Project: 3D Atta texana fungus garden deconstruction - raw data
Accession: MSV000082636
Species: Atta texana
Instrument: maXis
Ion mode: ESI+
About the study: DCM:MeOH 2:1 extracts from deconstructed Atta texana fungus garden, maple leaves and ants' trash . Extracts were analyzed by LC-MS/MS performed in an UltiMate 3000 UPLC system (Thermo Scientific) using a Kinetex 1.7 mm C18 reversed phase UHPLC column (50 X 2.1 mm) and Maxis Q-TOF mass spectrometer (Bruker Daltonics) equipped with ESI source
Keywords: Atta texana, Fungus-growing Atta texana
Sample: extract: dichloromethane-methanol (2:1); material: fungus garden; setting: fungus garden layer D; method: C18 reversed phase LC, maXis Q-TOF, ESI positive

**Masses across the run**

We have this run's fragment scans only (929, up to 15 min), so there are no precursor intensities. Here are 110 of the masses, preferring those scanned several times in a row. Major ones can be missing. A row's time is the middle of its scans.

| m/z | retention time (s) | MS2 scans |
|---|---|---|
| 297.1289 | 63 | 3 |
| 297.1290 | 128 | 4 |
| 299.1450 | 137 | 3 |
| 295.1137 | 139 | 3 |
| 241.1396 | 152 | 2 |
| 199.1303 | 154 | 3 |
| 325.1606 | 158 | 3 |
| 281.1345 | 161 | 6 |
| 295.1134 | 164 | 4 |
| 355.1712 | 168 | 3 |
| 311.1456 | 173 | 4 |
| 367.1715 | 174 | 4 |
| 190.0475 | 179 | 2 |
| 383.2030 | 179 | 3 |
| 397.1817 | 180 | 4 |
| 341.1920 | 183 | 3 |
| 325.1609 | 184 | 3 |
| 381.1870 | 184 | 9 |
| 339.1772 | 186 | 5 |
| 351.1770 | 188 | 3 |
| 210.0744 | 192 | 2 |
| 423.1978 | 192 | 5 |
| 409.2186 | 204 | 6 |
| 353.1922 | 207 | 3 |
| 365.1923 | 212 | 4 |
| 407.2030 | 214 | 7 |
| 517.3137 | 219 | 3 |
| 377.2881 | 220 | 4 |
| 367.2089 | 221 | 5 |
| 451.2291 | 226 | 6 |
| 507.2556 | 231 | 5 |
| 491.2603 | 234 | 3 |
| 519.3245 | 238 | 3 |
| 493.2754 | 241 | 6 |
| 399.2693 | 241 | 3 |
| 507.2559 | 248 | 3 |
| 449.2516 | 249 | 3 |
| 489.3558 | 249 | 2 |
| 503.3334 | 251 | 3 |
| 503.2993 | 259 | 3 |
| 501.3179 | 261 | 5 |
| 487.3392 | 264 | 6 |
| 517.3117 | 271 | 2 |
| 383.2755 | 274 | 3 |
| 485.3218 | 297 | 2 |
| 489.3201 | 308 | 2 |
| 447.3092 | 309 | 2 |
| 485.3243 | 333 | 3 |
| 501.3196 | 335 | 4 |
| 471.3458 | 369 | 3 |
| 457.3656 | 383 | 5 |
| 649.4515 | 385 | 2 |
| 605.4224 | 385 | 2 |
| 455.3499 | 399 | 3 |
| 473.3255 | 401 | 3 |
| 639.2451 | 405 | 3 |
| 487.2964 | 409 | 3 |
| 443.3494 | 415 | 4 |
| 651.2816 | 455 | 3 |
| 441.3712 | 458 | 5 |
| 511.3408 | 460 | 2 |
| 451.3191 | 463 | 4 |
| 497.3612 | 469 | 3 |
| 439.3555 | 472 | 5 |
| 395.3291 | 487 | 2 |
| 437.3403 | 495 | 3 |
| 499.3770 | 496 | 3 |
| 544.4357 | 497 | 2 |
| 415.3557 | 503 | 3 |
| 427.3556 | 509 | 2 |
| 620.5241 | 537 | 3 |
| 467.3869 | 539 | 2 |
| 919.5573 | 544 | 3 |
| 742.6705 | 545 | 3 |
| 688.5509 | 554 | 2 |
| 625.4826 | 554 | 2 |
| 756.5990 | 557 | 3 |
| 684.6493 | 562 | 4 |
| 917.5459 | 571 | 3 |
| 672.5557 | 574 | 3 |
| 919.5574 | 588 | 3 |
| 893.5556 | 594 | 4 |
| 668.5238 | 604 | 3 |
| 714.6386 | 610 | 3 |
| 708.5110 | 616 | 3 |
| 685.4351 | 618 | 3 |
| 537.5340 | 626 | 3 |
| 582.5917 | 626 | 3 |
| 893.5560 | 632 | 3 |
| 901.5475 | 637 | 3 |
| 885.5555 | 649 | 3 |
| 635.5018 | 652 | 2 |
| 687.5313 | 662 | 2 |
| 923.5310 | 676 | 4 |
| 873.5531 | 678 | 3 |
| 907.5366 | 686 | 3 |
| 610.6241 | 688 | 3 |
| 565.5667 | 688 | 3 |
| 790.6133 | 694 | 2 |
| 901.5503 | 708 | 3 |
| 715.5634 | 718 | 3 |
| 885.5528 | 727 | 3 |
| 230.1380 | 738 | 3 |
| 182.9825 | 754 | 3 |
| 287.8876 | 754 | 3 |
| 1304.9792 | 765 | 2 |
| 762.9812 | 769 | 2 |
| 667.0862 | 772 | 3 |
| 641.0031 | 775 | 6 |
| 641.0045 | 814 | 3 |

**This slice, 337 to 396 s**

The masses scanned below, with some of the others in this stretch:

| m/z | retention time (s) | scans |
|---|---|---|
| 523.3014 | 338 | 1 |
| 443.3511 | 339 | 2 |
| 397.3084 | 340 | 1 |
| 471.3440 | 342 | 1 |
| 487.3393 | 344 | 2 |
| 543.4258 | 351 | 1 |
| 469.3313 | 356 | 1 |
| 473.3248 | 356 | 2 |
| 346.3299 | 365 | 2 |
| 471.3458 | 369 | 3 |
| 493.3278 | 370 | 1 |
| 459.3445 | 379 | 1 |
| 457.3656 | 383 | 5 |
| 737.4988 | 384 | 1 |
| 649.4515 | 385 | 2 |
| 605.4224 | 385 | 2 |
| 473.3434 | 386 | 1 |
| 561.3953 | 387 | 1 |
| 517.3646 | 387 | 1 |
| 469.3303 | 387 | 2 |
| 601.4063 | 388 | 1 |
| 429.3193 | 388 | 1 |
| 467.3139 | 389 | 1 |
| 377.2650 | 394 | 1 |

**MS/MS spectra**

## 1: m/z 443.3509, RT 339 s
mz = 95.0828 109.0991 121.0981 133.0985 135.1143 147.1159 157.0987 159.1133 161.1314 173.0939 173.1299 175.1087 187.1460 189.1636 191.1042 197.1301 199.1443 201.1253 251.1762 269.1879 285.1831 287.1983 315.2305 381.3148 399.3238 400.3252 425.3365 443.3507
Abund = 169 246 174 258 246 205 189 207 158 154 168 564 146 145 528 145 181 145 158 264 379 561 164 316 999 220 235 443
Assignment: Tentative composition C29H47O3+. This ion alone may not settle the call. Much of the strong signal is not assigned to this ion.

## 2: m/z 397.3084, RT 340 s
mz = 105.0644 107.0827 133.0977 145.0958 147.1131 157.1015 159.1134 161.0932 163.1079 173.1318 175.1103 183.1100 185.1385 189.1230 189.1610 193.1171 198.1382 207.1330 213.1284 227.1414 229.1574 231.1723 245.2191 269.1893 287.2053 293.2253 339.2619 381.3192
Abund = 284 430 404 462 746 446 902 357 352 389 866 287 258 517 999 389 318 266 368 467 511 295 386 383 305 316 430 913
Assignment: Tentative composition C27H41O2+. Much of the strong signal is not assigned to this ion.

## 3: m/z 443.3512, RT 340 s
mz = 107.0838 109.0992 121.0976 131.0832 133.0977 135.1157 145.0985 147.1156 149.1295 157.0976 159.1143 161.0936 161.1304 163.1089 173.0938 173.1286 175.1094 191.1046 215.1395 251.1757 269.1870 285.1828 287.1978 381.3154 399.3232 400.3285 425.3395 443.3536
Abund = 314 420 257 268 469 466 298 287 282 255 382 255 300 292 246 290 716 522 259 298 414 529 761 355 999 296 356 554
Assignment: Tentative composition C29H47O3+. This ion alone may not settle the call. Much of the strong signal is not assigned to this ion.

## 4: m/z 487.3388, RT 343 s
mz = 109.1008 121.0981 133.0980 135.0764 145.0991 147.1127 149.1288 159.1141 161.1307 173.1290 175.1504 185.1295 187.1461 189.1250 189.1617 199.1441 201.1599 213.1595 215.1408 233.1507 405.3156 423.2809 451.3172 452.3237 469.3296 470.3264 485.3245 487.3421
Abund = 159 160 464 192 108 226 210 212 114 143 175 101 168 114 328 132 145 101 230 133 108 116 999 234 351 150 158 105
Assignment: Ion formula C30H47O5+; adduct and structure open. A better scan would help confirm this. Much of the strong signal is not assigned to this ion.

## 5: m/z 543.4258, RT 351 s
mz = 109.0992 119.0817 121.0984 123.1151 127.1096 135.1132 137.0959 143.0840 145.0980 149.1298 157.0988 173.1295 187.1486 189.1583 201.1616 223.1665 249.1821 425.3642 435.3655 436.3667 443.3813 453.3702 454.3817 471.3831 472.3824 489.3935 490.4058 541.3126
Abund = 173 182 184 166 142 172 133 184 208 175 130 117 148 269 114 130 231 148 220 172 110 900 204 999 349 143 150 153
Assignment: Mass differences fit 3 H2O to 489.3935. Small ions: 119.0817 C4H11N2O2+. No formula scored well. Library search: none.

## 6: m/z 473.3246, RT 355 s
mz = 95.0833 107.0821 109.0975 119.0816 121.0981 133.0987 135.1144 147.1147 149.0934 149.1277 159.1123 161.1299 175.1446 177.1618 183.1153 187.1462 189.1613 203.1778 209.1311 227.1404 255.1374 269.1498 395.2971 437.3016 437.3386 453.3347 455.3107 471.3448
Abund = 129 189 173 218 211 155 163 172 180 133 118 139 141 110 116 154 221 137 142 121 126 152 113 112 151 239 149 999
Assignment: Ion formula C29H45O5+; adduct and structure open. A better scan would help confirm this. Much of the strong signal is not assigned to this ion.

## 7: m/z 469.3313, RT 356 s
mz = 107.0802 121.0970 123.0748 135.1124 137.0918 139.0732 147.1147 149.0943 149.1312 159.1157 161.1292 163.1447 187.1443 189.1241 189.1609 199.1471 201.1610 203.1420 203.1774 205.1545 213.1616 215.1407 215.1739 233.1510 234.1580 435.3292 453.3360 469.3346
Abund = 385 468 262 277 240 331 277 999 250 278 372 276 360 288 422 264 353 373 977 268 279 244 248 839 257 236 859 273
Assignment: Ion formula C30H45O4+; adduct and structure open. A better scan would help confirm this. Much of the strong signal is not assigned to this ion.

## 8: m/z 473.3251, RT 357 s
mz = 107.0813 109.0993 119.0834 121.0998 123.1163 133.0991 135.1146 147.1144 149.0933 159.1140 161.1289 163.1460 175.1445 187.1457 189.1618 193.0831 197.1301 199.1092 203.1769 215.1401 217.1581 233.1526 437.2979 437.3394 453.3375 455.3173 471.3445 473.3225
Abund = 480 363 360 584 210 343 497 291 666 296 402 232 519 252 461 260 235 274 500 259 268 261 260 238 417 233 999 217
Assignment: Ion formula C29H45O5+; adduct and structure open. A better scan would help confirm this. Much of the strong signal is not assigned to this ion.

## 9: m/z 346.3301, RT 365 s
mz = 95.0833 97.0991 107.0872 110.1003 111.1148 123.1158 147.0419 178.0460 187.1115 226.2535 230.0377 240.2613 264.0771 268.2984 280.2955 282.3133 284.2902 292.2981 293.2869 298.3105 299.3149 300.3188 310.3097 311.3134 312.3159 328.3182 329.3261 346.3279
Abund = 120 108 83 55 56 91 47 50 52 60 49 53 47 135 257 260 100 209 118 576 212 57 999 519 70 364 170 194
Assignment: Ion formula C20H44NO3+; adduct and structure open. A better scan would help confirm this.

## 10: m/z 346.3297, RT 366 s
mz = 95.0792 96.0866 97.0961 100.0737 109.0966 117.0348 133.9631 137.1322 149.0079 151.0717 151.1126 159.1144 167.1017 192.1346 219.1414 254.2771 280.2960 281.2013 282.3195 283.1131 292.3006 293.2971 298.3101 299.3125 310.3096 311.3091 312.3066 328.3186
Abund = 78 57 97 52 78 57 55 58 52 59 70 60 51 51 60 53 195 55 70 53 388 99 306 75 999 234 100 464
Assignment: Ion formula C20H44NO3+; adduct and structure open. A better scan would help confirm this.
Peak assignments: 137.1322 C10H17+ | 292.3006 C20H38N+ (3 H2O lost) | 298.3101 C19H40NO+ (CH4O2 lost) | 310.3096 C20H40NO+ (2 H2O lost)

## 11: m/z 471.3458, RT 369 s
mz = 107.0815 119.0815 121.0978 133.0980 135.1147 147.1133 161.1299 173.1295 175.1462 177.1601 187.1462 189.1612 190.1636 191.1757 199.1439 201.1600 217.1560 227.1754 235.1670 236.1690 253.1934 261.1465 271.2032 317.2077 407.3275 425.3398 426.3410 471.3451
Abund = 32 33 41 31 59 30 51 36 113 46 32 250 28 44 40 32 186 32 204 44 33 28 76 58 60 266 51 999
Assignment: Ion formula C30H47O4+; adduct and structure open. A better scan would help confirm this.

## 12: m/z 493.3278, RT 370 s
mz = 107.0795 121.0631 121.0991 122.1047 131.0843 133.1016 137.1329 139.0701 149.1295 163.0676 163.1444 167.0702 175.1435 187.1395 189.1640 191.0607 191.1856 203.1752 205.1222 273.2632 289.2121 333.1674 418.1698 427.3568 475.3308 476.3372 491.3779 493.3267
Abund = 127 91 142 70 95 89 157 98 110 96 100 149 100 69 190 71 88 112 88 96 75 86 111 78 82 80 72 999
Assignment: Tentative composition C30H46NaO4+.

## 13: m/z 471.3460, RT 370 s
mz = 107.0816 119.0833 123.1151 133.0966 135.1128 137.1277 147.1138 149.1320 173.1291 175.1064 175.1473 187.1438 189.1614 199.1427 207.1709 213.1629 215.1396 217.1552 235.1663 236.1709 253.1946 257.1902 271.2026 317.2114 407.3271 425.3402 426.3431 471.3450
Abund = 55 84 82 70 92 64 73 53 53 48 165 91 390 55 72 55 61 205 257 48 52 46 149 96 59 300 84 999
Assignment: Ion formula C30H47O4+; adduct and structure open. A better scan would help confirm this.

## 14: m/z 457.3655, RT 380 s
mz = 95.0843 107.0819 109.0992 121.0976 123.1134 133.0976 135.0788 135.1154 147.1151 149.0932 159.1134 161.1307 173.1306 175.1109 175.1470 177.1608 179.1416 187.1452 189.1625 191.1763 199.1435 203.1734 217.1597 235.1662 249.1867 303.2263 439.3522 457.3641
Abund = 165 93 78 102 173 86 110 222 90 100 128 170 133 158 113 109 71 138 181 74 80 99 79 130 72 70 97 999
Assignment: No formula scored well. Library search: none.

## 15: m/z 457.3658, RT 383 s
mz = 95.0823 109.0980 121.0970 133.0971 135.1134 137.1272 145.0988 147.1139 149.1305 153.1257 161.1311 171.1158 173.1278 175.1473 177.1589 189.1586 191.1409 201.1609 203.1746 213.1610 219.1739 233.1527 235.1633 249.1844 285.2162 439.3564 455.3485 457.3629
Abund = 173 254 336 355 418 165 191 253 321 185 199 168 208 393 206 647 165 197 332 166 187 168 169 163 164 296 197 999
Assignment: Mass differences fit H2O to 439.3564. Small ions: 171.1158 C13H15+, 133.0971 C5H13N2O2+. No formula scored well. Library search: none.

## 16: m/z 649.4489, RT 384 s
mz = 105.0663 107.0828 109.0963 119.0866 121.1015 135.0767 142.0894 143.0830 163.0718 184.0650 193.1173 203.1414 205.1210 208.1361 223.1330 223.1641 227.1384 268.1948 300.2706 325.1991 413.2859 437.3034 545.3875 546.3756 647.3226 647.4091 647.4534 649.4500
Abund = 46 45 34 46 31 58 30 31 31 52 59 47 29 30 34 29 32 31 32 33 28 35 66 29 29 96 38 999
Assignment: Tentative composition C32H66NaO11+. This ion alone may not settle the call.

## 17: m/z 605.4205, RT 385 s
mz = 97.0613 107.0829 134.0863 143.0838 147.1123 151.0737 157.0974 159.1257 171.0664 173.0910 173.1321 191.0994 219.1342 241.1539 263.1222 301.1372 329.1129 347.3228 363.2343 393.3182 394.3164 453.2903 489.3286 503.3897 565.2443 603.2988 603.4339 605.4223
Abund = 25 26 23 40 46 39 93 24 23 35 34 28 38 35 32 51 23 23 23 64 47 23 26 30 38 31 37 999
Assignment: Small ions: 173.1321 C13H17+, 147.1123 C6H15N2O2+. No formula scored well. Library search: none.

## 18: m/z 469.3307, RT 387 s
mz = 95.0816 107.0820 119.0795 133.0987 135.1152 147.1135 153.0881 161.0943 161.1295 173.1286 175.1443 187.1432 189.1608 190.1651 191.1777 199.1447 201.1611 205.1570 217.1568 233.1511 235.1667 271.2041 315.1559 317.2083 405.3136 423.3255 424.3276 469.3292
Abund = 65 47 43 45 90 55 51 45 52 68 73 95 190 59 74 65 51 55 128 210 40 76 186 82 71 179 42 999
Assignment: Ion formula C30H45O4+; adduct and structure open.

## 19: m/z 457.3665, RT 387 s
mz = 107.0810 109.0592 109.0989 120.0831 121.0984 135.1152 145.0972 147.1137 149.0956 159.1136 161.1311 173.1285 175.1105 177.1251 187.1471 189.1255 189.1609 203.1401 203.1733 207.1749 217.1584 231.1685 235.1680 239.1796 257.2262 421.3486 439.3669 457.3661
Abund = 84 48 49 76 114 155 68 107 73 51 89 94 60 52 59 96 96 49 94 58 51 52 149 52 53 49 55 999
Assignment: Ion formula C30H49O3+; adduct and structure open.

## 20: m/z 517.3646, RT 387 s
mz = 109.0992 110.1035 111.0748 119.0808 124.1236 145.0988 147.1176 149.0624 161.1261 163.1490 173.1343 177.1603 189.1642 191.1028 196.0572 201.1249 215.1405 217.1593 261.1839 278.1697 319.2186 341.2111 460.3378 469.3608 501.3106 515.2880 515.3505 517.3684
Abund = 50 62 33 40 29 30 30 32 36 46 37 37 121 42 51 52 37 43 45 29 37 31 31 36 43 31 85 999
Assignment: Mass differences fit CH4S to 469.3608. Small ions: 119.0808 C4H11N2O2+. No formula scored well. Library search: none.

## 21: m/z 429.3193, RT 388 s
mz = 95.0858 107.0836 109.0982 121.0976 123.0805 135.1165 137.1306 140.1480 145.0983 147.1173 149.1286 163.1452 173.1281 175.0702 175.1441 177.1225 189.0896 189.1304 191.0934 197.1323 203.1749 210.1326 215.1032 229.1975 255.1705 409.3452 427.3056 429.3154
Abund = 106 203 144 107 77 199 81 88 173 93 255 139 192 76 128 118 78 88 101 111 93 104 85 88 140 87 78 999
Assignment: Small ions: 149.1286 C6H17N2O2+, 147.1173 C11H15+, 135.1165 C10H15+, 123.0805 C8H11O+, 95.0858 C7H11+. No formula scored well. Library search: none.

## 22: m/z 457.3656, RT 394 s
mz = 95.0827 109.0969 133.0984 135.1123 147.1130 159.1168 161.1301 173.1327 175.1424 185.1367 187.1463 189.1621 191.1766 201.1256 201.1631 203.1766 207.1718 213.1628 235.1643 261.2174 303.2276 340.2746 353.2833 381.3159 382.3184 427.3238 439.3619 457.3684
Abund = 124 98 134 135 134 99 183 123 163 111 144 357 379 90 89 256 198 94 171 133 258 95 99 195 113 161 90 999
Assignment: Ion formula C30H49O3+; adduct and structure open. Much of the strong signal is not assigned to this ion.

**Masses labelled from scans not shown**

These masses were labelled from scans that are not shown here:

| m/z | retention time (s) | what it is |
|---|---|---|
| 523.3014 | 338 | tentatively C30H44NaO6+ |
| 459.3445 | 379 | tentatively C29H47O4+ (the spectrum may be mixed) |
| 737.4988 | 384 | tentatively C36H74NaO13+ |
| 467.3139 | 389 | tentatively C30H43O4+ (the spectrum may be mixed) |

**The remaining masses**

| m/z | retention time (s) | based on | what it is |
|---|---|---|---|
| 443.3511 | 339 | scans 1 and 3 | tentatively C29H47O3+ (the spectrum may be mixed) |
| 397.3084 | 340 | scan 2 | tentatively C27H41O2+ (the spectrum may be mixed) |
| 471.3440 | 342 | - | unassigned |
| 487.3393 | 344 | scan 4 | probably C30H47O5+ (the spectrum may be mixed) |
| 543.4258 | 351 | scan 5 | unassigned |
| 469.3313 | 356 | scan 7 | probably C30H45O4+ (the spectrum may be mixed) |
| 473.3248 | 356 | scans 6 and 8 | probably C29H45O5+ (the spectrum may be mixed) |
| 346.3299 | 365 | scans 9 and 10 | probably C20H44NO3+ |
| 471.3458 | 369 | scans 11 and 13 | probably C30H47O4+ |
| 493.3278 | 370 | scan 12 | tentatively C30H46NaO4+ |
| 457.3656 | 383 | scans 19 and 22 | probably C30H49O3+ |
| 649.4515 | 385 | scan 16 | tentatively C32H66NaO11+ |
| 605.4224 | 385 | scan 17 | unassigned |
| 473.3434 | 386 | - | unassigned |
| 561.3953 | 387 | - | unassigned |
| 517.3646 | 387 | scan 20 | unassigned |
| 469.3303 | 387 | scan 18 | probably C30H45O4+ |
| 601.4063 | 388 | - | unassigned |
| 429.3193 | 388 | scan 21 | unassigned |
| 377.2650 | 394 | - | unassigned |